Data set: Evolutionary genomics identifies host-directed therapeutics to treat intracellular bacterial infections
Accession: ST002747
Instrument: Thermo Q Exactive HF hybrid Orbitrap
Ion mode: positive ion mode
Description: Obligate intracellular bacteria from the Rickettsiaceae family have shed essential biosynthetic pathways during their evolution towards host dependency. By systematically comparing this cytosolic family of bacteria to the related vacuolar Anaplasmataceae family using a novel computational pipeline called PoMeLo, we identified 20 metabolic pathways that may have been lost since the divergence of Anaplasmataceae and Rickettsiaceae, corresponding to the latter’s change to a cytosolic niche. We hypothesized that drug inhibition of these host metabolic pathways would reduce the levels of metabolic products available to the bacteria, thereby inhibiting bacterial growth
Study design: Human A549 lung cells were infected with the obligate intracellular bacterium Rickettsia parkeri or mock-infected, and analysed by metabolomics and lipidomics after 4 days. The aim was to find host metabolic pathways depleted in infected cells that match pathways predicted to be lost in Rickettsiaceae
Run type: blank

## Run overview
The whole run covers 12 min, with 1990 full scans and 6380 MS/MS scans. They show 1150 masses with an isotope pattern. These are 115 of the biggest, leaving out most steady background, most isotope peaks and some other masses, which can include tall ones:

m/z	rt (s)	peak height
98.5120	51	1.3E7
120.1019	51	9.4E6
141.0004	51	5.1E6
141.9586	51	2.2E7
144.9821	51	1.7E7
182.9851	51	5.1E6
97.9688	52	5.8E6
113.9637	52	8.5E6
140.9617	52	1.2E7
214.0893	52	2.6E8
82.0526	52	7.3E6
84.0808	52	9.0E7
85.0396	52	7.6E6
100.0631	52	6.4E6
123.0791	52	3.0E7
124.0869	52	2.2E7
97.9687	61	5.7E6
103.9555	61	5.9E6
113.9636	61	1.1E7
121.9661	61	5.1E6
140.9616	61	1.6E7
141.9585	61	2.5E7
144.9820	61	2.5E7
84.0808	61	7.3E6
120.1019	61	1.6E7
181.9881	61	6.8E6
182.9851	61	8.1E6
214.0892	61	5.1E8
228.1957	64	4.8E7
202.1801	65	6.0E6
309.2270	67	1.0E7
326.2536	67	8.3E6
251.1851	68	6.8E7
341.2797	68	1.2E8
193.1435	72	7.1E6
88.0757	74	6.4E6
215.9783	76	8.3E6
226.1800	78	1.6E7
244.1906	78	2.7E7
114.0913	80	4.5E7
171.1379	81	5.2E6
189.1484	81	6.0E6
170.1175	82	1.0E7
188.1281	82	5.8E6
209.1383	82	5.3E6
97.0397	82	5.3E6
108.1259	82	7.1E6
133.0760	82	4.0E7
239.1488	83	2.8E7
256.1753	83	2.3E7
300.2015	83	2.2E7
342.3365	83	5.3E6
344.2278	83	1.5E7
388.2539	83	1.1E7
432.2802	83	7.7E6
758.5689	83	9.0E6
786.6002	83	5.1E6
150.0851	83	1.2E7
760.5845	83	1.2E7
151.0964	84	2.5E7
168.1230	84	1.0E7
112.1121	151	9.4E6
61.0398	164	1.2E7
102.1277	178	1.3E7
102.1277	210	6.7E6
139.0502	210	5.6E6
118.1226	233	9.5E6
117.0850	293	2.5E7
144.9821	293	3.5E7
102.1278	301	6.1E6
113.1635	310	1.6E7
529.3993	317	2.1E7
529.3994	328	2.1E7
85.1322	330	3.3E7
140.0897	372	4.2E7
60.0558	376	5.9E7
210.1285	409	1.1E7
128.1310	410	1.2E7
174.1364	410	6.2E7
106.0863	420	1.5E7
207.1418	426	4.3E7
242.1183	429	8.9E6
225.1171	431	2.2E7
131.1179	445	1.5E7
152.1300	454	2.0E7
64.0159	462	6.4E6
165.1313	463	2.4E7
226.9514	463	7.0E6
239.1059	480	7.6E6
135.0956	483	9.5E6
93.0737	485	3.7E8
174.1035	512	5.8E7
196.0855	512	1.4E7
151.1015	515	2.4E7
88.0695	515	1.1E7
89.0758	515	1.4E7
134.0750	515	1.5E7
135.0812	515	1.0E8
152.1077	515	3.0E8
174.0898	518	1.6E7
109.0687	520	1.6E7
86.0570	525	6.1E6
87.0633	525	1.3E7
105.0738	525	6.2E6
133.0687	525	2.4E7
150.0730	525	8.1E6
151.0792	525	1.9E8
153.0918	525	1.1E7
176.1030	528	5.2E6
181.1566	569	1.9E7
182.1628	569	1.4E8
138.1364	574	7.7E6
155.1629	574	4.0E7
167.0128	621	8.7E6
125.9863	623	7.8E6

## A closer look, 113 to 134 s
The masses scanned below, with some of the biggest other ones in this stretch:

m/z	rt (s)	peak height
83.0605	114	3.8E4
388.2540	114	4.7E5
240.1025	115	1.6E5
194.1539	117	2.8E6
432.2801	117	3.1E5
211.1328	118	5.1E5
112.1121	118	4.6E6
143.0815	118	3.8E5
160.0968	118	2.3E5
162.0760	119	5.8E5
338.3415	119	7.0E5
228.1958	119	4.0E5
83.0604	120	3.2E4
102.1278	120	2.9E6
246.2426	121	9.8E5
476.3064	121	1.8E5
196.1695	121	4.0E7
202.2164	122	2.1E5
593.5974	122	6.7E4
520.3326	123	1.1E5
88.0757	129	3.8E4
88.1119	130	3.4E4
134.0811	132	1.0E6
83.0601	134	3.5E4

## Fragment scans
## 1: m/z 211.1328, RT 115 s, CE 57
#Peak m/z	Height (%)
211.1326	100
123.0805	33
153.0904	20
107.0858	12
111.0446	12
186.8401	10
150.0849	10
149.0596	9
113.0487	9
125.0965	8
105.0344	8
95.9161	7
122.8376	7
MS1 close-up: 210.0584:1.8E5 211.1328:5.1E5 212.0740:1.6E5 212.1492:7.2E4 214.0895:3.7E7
Composition C12H19O3+; not identified further.
Ranked candidates for C12H18O3 [M+H]+:
  2,2,4,6,6-pentamethyl-7,7a-dihydro-1,3-benzodioxol-5-one, CC1=C2OC(C)(C)OC2CC(C)(C)C1=O 24%
  2-ethyl-4,6,6-trimethyl-7,7a-dihydro-1,3-benzodioxol-5-one, CCC1OC2=C(C)C(=O)C(C)(C)CC2O1 6%
  C#CCC1CCC2OC(C)(C)OCC2O1 4%
  not listed 66%
Peaks:
  m/z 105.0344 C7H5O+
  m/z 107.0858 C8H11+
  m/z 111.0446 C6H7O2+
  m/z 123.0805 C8H11O+ (C4H8O2 lost)
  m/z 125.0965 C8H13O+ (C4H6O2 lost)
  m/z 149.0596 C9H9O2+
  m/z 153.0904 C9H13O2+ (C3H6O lost)
  m/z 211.1326 precursor

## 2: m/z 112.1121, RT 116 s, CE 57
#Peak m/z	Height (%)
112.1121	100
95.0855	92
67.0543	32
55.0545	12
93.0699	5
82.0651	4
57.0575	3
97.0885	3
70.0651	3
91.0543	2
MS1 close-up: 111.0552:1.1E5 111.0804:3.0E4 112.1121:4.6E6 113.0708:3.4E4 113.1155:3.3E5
Composition C7H14N+; not identified further.
Peaks:
  m/z 55.0545 C4H7+ (C3H7N lost)
  m/z 67.0543 C5H7+ (C2H7N lost)
  m/z 82.0651 C5H8N+ (C2H6 lost)
  m/z 95.0855 C7H11+ (NH3 lost)
  m/z 112.1121 precursor

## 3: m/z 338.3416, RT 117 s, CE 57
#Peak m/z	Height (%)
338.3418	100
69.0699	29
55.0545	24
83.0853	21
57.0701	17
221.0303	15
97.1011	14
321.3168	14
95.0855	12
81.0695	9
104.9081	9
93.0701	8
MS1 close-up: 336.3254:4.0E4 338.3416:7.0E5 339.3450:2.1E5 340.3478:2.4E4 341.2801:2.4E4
Composition C22H44NO+; not identified further.
Peaks:
  m/z 55.0545 C4H7+
  m/z 57.0701 C4H9+
  m/z 69.0699 C5H9+
  m/z 81.0695 C6H9+
  m/z 83.0853 C6H11+
  m/z 93.0701 C7H9+
  m/z 95.0855 C7H11+
  m/z 97.1011 C7H13+
  m/z 338.3418 precursor

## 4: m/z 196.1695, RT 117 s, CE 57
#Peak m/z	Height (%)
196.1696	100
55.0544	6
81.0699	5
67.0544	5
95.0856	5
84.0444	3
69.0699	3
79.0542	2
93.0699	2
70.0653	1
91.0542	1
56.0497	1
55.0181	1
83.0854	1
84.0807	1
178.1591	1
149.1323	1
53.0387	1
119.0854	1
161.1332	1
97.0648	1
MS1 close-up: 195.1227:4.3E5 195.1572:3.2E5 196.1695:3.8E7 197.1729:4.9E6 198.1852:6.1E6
Likely formula C12H21NO ([M+H]+, ion C12H22NO+).
Ranked candidates for C12H21NO [M+H]+:
  5-[(E)-oct-1-enyl]pyrrolidin-2-one, CCCCCCC=CC1CCC(=O)N1 16%
  not listed 84%
Peaks:
  m/z 53.0387 C4H5+
  m/z 55.0181 C3H3O+
  m/z 55.0544 C4H7+
  m/z 56.0497 C3H6N+
  m/z 67.0544 C5H7+
  m/z 69.0699 C5H9+
  m/z 70.0653 C4H8N+
  m/z 79.0542 C6H7+
  m/z 81.0699 C6H9+
  m/z 83.0854 C6H11+
  m/z 84.0444 C4H6NO+
  m/z 84.0807 C5H10N+
  m/z 91.0542 C7H7+
  m/z 93.0699 C7H9+
  m/z 95.0856 C7H11+
  m/z 97.0648 C6H9O+ (C6H13N lost)
  m/z 119.0854 C9H11+
  m/z 149.1323 C11H17+ (CH5NO lost)
  m/z 161.1332 C12H17+ (H2O + NH3 lost)
  m/z 178.1591 C12H20N+ (H2O lost)
  m/z 196.1696 precursor

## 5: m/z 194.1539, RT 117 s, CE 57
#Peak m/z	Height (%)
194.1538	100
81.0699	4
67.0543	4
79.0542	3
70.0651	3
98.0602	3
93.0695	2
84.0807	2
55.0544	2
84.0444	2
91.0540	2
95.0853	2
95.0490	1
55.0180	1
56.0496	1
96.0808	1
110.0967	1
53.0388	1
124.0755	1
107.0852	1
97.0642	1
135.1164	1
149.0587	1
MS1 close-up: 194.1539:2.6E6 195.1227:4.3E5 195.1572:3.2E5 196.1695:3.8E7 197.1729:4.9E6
Likely formula C12H19NO ([M+H]+, ion C12H20NO+).
Ranked candidates for C12H19NO [M+H]+:
  1-azatricyclo[7.3.1.05,13]tridecan-2-one, O=C1CCC2CCCC3CCCN1C32 15%
  4-methyl-9-azatricyclo[7.3.0.03,5]dodecan-8-one, CC1C2CCC(=O)N3CCCC3CC12 6%
  C=CCC1CCCC(=O)N2CCCC12 5%
  not listed 74%
Peaks:
  m/z 53.0388 C4H5+
  m/z 55.0180 C3H3O+
  m/z 55.0544 C4H7+
  m/z 56.0496 C3H6N+
  m/z 67.0543 C5H7+
  m/z 70.0651 C4H8N+
  m/z 79.0542 C6H7+
  m/z 81.0699 C6H9+
  m/z 84.0444 C4H6NO+
  m/z 84.0807 C5H10N+
  m/z 91.0540 C7H7+
  m/z 93.0695 C7H9+
  m/z 95.0490 C6H7O+ (C6H13N lost)
  m/z 95.0853 C7H11+ (C5H9NO lost)
  m/z 96.0808 C6H10N+ (C6H10O lost)
  m/z 97.0642 C6H9O+ (C6H11N lost)
  m/z 98.0602 C5H8NO+ (C7H12 lost)
  m/z 107.0852 C8H11+ (C4H9NO lost)
  m/z 110.0967 C7H12N+ (C5H8O lost)
  m/z 124.0755 C7H10NO+ (C5H10 lost)
  m/z 135.1164 C10H15+ (C2H5NO lost)
  m/z 194.1538 precursor

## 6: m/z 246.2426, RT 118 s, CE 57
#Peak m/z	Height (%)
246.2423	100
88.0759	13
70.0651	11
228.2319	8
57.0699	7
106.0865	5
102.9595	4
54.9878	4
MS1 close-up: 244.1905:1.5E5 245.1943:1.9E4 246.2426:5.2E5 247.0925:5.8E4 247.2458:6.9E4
Composition C14H32NO2+; not identified further.
Peaks:
  m/z 57.0699 C4H9+
  m/z 228.2319 C14H30NO+ (H2O lost)
  m/z 246.2423 precursor

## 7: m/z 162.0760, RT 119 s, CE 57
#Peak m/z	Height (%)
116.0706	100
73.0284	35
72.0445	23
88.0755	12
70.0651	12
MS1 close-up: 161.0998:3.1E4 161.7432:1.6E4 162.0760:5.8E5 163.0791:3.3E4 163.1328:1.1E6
Likely formula C6H11NO4 ([M+H]+, ion C6H12NO4+). Likely class: Carboxylic acids and derivatives.
Peaks:
  m/z 70.0651 C4H8N+ (C2H4O4 lost)
  m/z 72.0445 C3H6NO+ (C3H6O3 lost)
  m/z 73.0284 C3H5O2+ (C3H7NO2 lost)
  m/z 88.0755 C4H10NO+ (C2H2O3 lost)
  m/z 116.0706 C5H10NO2+ (CH2O2 lost)

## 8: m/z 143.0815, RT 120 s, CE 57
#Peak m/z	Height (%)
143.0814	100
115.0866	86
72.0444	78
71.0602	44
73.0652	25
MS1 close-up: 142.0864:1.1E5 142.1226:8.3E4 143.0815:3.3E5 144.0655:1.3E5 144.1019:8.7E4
Composition C6H11N2O2+; not identified further.
Peaks:
  m/z 71.0602 C3H7N2+ (C3H4O2 lost)
  m/z 72.0444 C3H6NO+ (C3H5NO lost)
  m/z 73.0652 C4H9O+ (C2H2N2O lost)
  m/z 115.0866 C5H11N2O+ (CO lost)
  m/z 143.0814 precursor

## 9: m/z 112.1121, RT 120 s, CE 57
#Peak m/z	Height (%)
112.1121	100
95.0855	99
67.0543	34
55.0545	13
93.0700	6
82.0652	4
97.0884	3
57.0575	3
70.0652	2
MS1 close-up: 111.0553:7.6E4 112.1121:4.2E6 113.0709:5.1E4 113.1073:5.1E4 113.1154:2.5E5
Composition C7H14N+; not identified further.
Peaks:
  m/z 55.0545 C4H7+ (C3H7N lost)
  m/z 67.0543 C5H7+ (C2H7N lost)
  m/z 82.0652 C5H8N+ (C2H6 lost)
  m/z 95.0855 C7H11+ (NH3 lost)
  m/z 112.1121 precursor

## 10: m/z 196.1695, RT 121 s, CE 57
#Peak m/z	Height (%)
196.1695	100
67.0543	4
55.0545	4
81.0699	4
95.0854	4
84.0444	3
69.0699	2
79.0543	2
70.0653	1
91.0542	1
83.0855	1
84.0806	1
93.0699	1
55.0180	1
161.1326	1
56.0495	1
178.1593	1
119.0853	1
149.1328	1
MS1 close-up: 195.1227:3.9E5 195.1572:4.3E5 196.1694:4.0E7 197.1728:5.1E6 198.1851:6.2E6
Likely formula C12H21NO ([M+H]+, ion C12H22NO+).
Ranked candidates for C12H21NO [M+H]+:
  5-[(E)-oct-1-enyl]pyrrolidin-2-one, CCCCCCC=CC1CCC(=O)N1 17%
  not listed 83%
Peaks:
  m/z 55.0180 C3H3O+
  m/z 55.0545 C4H7+
  m/z 56.0495 C3H6N+
  m/z 67.0543 C5H7+
  m/z 69.0699 C5H9+
  m/z 70.0653 C4H8N+
  m/z 79.0543 C6H7+
  m/z 81.0699 C6H9+
  m/z 83.0855 C6H11+
  m/z 84.0444 C4H6NO+
  m/z 84.0806 C5H10N+
  m/z 91.0542 C7H7+
  m/z 93.0699 C7H9+
  m/z 95.0854 C7H11+
  m/z 119.0853 C9H11+
  m/z 149.1328 C11H17+ (CH5NO lost)
  m/z 161.1326 C12H17+ (H2O + NH3 lost)
  m/z 178.1593 C12H20N+ (H2O lost)
  m/z 196.1695 precursor

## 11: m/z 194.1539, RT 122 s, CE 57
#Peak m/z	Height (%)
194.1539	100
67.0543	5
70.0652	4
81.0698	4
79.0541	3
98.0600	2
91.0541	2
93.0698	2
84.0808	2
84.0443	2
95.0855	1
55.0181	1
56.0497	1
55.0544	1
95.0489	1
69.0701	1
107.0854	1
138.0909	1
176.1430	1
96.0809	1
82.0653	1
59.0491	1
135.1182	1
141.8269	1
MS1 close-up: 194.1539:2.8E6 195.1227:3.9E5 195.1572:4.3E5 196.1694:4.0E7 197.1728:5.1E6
Likely formula C12H19NO ([M+H]+, ion C12H20NO+).
Ranked candidates for C12H19NO [M+H]+:
  1-azatricyclo[7.3.1.05,13]tridecan-2-one, O=C1CCC2CCCC3CCCN1C32 15%
  4-methyl-9-azatricyclo[7.3.0.03,5]dodecan-8-one, CC1C2CCC(=O)N3CCCC3CC12 6%
  C=CCC1CCCC(=O)N2CCCC12 5%
  not listed 74%
Peaks:
  m/z 55.0181 C3H3O+
  m/z 55.0544 C4H7+
  m/z 56.0497 C3H6N+
  m/z 59.0491 C3H7O+
  m/z 67.0543 C5H7+
  m/z 69.0701 C5H9+
  m/z 70.0652 C4H8N+
  m/z 79.0541 C6H7+
  m/z 81.0698 C6H9+
  m/z 82.0653 C5H8N+
  m/z 84.0443 C4H6NO+
  m/z 84.0808 C5H10N+
  m/z 91.0541 C7H7+
  m/z 93.0698 C7H9+
  m/z 95.0489 C6H7O+ (C6H13N lost)
  m/z 95.0855 C7H11+ (C5H9NO lost)
  m/z 96.0809 C6H10N+ (C6H10O lost)
  m/z 98.0600 C5H8NO+ (C7H12 lost)
  m/z 107.0854 C8H11+ (C4H9NO lost)
  m/z 138.0909 C8H12NO+ (C4H8 lost)
  m/z 176.1430 C12H18N+ (H2O lost)
  m/z 194.1539 precursor

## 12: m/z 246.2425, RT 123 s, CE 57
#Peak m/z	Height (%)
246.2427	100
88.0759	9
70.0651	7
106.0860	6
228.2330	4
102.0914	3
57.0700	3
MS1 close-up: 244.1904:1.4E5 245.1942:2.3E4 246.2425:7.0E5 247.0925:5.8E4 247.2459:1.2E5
Composition C14H32NO2+; not identified further.
Peaks:
  m/z 57.0700 C4H9+
  m/z 228.2330 C14H30NO+ (H2O lost)
  m/z 246.2427 precursor

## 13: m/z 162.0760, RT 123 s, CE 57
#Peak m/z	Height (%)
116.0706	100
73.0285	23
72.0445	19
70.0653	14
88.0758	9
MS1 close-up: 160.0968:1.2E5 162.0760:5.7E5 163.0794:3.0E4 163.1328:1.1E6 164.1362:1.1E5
Likely formula C6H11NO4 ([M+H]+, ion C6H12NO4+). Likely class: Carboxylic acids and derivatives.
Peaks:
  m/z 70.0653 C4H8N+ (C2H4O4 lost)
  m/z 72.0445 C3H6NO+ (C3H6O3 lost)
  m/z 73.0285 C3H5O2+ (C3H7NO2 lost)
  m/z 88.0758 C4H10NO+ (C2H2O3 lost)
  m/z 116.0706 C5H10NO2+ (CH2O2 lost)

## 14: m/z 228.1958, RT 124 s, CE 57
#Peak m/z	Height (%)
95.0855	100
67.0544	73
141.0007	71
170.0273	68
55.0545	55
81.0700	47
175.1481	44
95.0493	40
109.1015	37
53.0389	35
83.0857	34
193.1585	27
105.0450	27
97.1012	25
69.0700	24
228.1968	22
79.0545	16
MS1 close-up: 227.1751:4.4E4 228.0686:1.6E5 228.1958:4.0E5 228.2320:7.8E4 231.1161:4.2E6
Composition C13H26NO2+; not identified further.
Peaks:
  m/z 53.0389 C4H5+
  m/z 55.0545 C4H7+
  m/z 67.0544 C5H7+
  m/z 69.0700 C5H9+
  m/z 79.0545 C6H7+
  m/z 81.0700 C6H9+
  m/z 83.0857 C6H11+
  m/z 95.0493 C6H7O+
  m/z 95.0855 C7H11+
  m/z 97.1012 C7H13+
  m/z 109.1015 C8H13+
  m/z 175.1481 C13H19+ (2 H2O + NH3 lost)
  m/z 193.1585 C13H21O+ (H2O + NH3 lost)
  m/z 228.1968 precursor

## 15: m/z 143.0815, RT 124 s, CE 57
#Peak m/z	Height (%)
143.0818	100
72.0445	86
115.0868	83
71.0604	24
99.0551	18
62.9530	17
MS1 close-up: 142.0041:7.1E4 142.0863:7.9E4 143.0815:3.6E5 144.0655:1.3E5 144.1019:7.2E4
Composition C6H11N2O2+; not identified further.
Peaks:
  m/z 71.0604 C3H7N2+ (C3H4O2 lost)
  m/z 72.0445 C3H6NO+ (C3H5NO lost)
  m/z 99.0551 C4H7N2O+ (C2H4O lost)
  m/z 115.0868 C5H11N2O+ (CO lost)
  m/z 143.0818 precursor

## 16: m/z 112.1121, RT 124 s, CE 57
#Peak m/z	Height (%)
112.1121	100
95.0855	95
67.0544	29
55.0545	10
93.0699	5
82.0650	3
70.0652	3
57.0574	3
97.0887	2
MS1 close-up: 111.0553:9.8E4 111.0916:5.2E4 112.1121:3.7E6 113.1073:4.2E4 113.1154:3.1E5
Composition C7H14N+; not identified further.
Peaks:
  m/z 55.0545 C4H7+ (C3H7N lost)
  m/z 67.0544 C5H7+ (C2H7N lost)
  m/z 95.0855 C7H11+ (NH3 lost)
  m/z 112.1121 precursor

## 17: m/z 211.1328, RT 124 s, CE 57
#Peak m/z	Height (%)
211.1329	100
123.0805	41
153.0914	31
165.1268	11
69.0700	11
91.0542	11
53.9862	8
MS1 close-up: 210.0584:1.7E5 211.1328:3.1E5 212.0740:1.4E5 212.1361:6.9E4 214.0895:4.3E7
Likely formula C12H18O3 ([M+H]+, ion C12H19O3+).
Peaks:
  m/z 69.0700 C5H9+
  m/z 91.0542 C7H7+
  m/z 123.0805 C8H11O+ (C4H8O2 lost)
  m/z 153.0914 C9H13O2+ (C3H6O lost)
  m/z 165.1268 C11H17O+ (CH2O2 lost)
  m/z 211.1329 precursor

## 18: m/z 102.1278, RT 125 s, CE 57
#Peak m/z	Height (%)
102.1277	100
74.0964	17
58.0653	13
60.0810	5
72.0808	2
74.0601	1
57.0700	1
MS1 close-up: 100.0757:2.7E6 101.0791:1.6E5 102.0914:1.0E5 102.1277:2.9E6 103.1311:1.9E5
Composition C6H16N+; not identified further. Likely class: Organonitrogen compounds.
Peaks:
  m/z 57.0700 C4H9+ (C2H7N lost)
  m/z 58.0653 C3H8N+ (C3H8 lost)
  m/z 60.0810 C3H10N+ (C3H6 lost)
  m/z 72.0808 C4H10N+ (C2H6 lost)
  m/z 74.0964 C4H12N+ (C2H4 lost)
  m/z 102.1277 precursor

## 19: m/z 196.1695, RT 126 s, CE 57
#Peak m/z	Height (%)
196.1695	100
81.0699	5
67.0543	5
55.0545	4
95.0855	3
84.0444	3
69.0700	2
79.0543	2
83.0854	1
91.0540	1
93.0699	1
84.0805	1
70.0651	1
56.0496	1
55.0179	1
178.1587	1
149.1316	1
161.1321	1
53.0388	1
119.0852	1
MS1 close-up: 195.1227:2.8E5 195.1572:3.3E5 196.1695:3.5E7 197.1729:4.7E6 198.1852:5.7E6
Likely formula C12H21NO ([M+H]+, ion C12H22NO+).
Ranked candidates for C12H21NO [M+H]+:
  5-[(E)-oct-1-enyl]pyrrolidin-2-one, CCCCCCC=CC1CCC(=O)N1 16%
  not listed 84%
Peaks:
  m/z 53.0388 C4H5+
  m/z 55.0179 C3H3O+
  m/z 55.0545 C4H7+
  m/z 56.0496 C3H6N+
  m/z 67.0543 C5H7+
  m/z 69.0700 C5H9+
  m/z 70.0651 C4H8N+
  m/z 79.0543 C6H7+
  m/z 81.0699 C6H9+
  m/z 83.0854 C6H11+
  m/z 84.0444 C4H6NO+
  m/z 84.0805 C5H10N+
  m/z 91.0540 C7H7+
  m/z 93.0699 C7H9+
  m/z 95.0855 C7H11+
  m/z 119.0852 C9H11+
  m/z 149.1316 C11H17+ (CH5NO lost)
  m/z 161.1321 C12H17+ (H2O + NH3 lost)
  m/z 178.1587 C12H20N+ (H2O lost)
  m/z 196.1695 precursor

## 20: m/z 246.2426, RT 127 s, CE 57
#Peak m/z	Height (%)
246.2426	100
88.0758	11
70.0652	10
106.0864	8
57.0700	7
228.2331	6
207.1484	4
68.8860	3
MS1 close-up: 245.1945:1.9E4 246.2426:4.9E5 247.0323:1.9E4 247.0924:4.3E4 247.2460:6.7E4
Composition C14H32NO2+; not identified further.
Peaks:
  m/z 57.0700 C4H9+
  m/z 228.2331 C14H30NO+ (H2O lost)
  m/z 246.2426 precursor

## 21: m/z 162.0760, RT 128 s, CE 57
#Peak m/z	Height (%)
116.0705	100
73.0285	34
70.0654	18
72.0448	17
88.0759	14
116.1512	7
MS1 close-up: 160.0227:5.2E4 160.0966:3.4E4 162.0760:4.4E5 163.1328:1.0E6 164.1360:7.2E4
Likely formula C6H11NO4 ([M+H]+, ion C6H12NO4+). Likely class: Carboxylic acids and derivatives.
Peaks:
  m/z 70.0654 C4H8N+ (C2H4O4 lost)
  m/z 72.0448 C3H6NO+ (C3H6O3 lost)
  m/z 73.0285 C3H5O2+ (C3H7NO2 lost)
  m/z 88.0759 C4H10NO+ (C2H2O3 lost)
  m/z 116.0705 C5H10NO2+ (CH2O2 lost)

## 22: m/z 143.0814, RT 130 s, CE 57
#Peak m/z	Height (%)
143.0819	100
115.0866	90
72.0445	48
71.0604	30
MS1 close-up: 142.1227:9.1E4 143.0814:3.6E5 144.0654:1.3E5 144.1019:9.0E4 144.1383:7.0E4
Composition C6H11N2O2+; not identified further.
Peaks:
  m/z 71.0604 C3H7N2+ (C3H4O2 lost)
  m/z 72.0445 C3H6NO+ (C3H5NO lost)
  m/z 115.0866 C5H11N2O+ (CO lost)
  m/z 143.0819 precursor

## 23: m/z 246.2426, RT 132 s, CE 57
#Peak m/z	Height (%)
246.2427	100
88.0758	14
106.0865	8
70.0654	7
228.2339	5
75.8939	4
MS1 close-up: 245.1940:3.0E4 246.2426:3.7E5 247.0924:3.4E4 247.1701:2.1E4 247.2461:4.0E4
Composition C14H32NO2+; not identified further.
Peaks:
  m/z 70.0654 C4H8N+
  m/z 88.0758 C4H10NO+
  m/z 106.0865 C4H12NO2+
  m/z 246.2427 precursor

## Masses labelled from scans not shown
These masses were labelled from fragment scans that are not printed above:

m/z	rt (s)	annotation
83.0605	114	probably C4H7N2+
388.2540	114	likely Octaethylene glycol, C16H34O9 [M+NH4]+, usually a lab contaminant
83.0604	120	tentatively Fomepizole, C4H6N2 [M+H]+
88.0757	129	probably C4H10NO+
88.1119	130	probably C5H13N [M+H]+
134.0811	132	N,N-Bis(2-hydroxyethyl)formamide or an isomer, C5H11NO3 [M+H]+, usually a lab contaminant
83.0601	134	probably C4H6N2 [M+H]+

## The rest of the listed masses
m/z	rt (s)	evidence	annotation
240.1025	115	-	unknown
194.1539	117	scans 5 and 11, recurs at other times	probably C12H19NO [M+H]+ (perhaps background, or a peak's tail)
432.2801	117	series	probably an ethoxylated polymer, one of a series 44.026 Da apart in neutral mass
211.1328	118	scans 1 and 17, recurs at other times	probably C12H18O3 [M+H]+ (perhaps background, or a peak's tail)
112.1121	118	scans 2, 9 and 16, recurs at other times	C7H14N+ (perhaps background, or a peak's tail)
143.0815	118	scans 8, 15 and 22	C6H11N2O2+
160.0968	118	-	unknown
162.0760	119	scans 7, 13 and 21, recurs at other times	probably C6H11NO4 [M+H]+ (perhaps background, or a peak's tail)
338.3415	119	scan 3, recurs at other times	C22H44NO+ (perhaps background, or a peak's tail)
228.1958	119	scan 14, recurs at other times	C13H26NO2+ (perhaps background, or a peak's tail)
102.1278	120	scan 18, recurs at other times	C6H16N+ (perhaps background, or a peak's tail)
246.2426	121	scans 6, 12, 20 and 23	C14H32NO2+
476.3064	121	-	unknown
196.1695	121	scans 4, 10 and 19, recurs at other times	probably C12H21NO [M+H]+ (perhaps background, or a peak's tail)
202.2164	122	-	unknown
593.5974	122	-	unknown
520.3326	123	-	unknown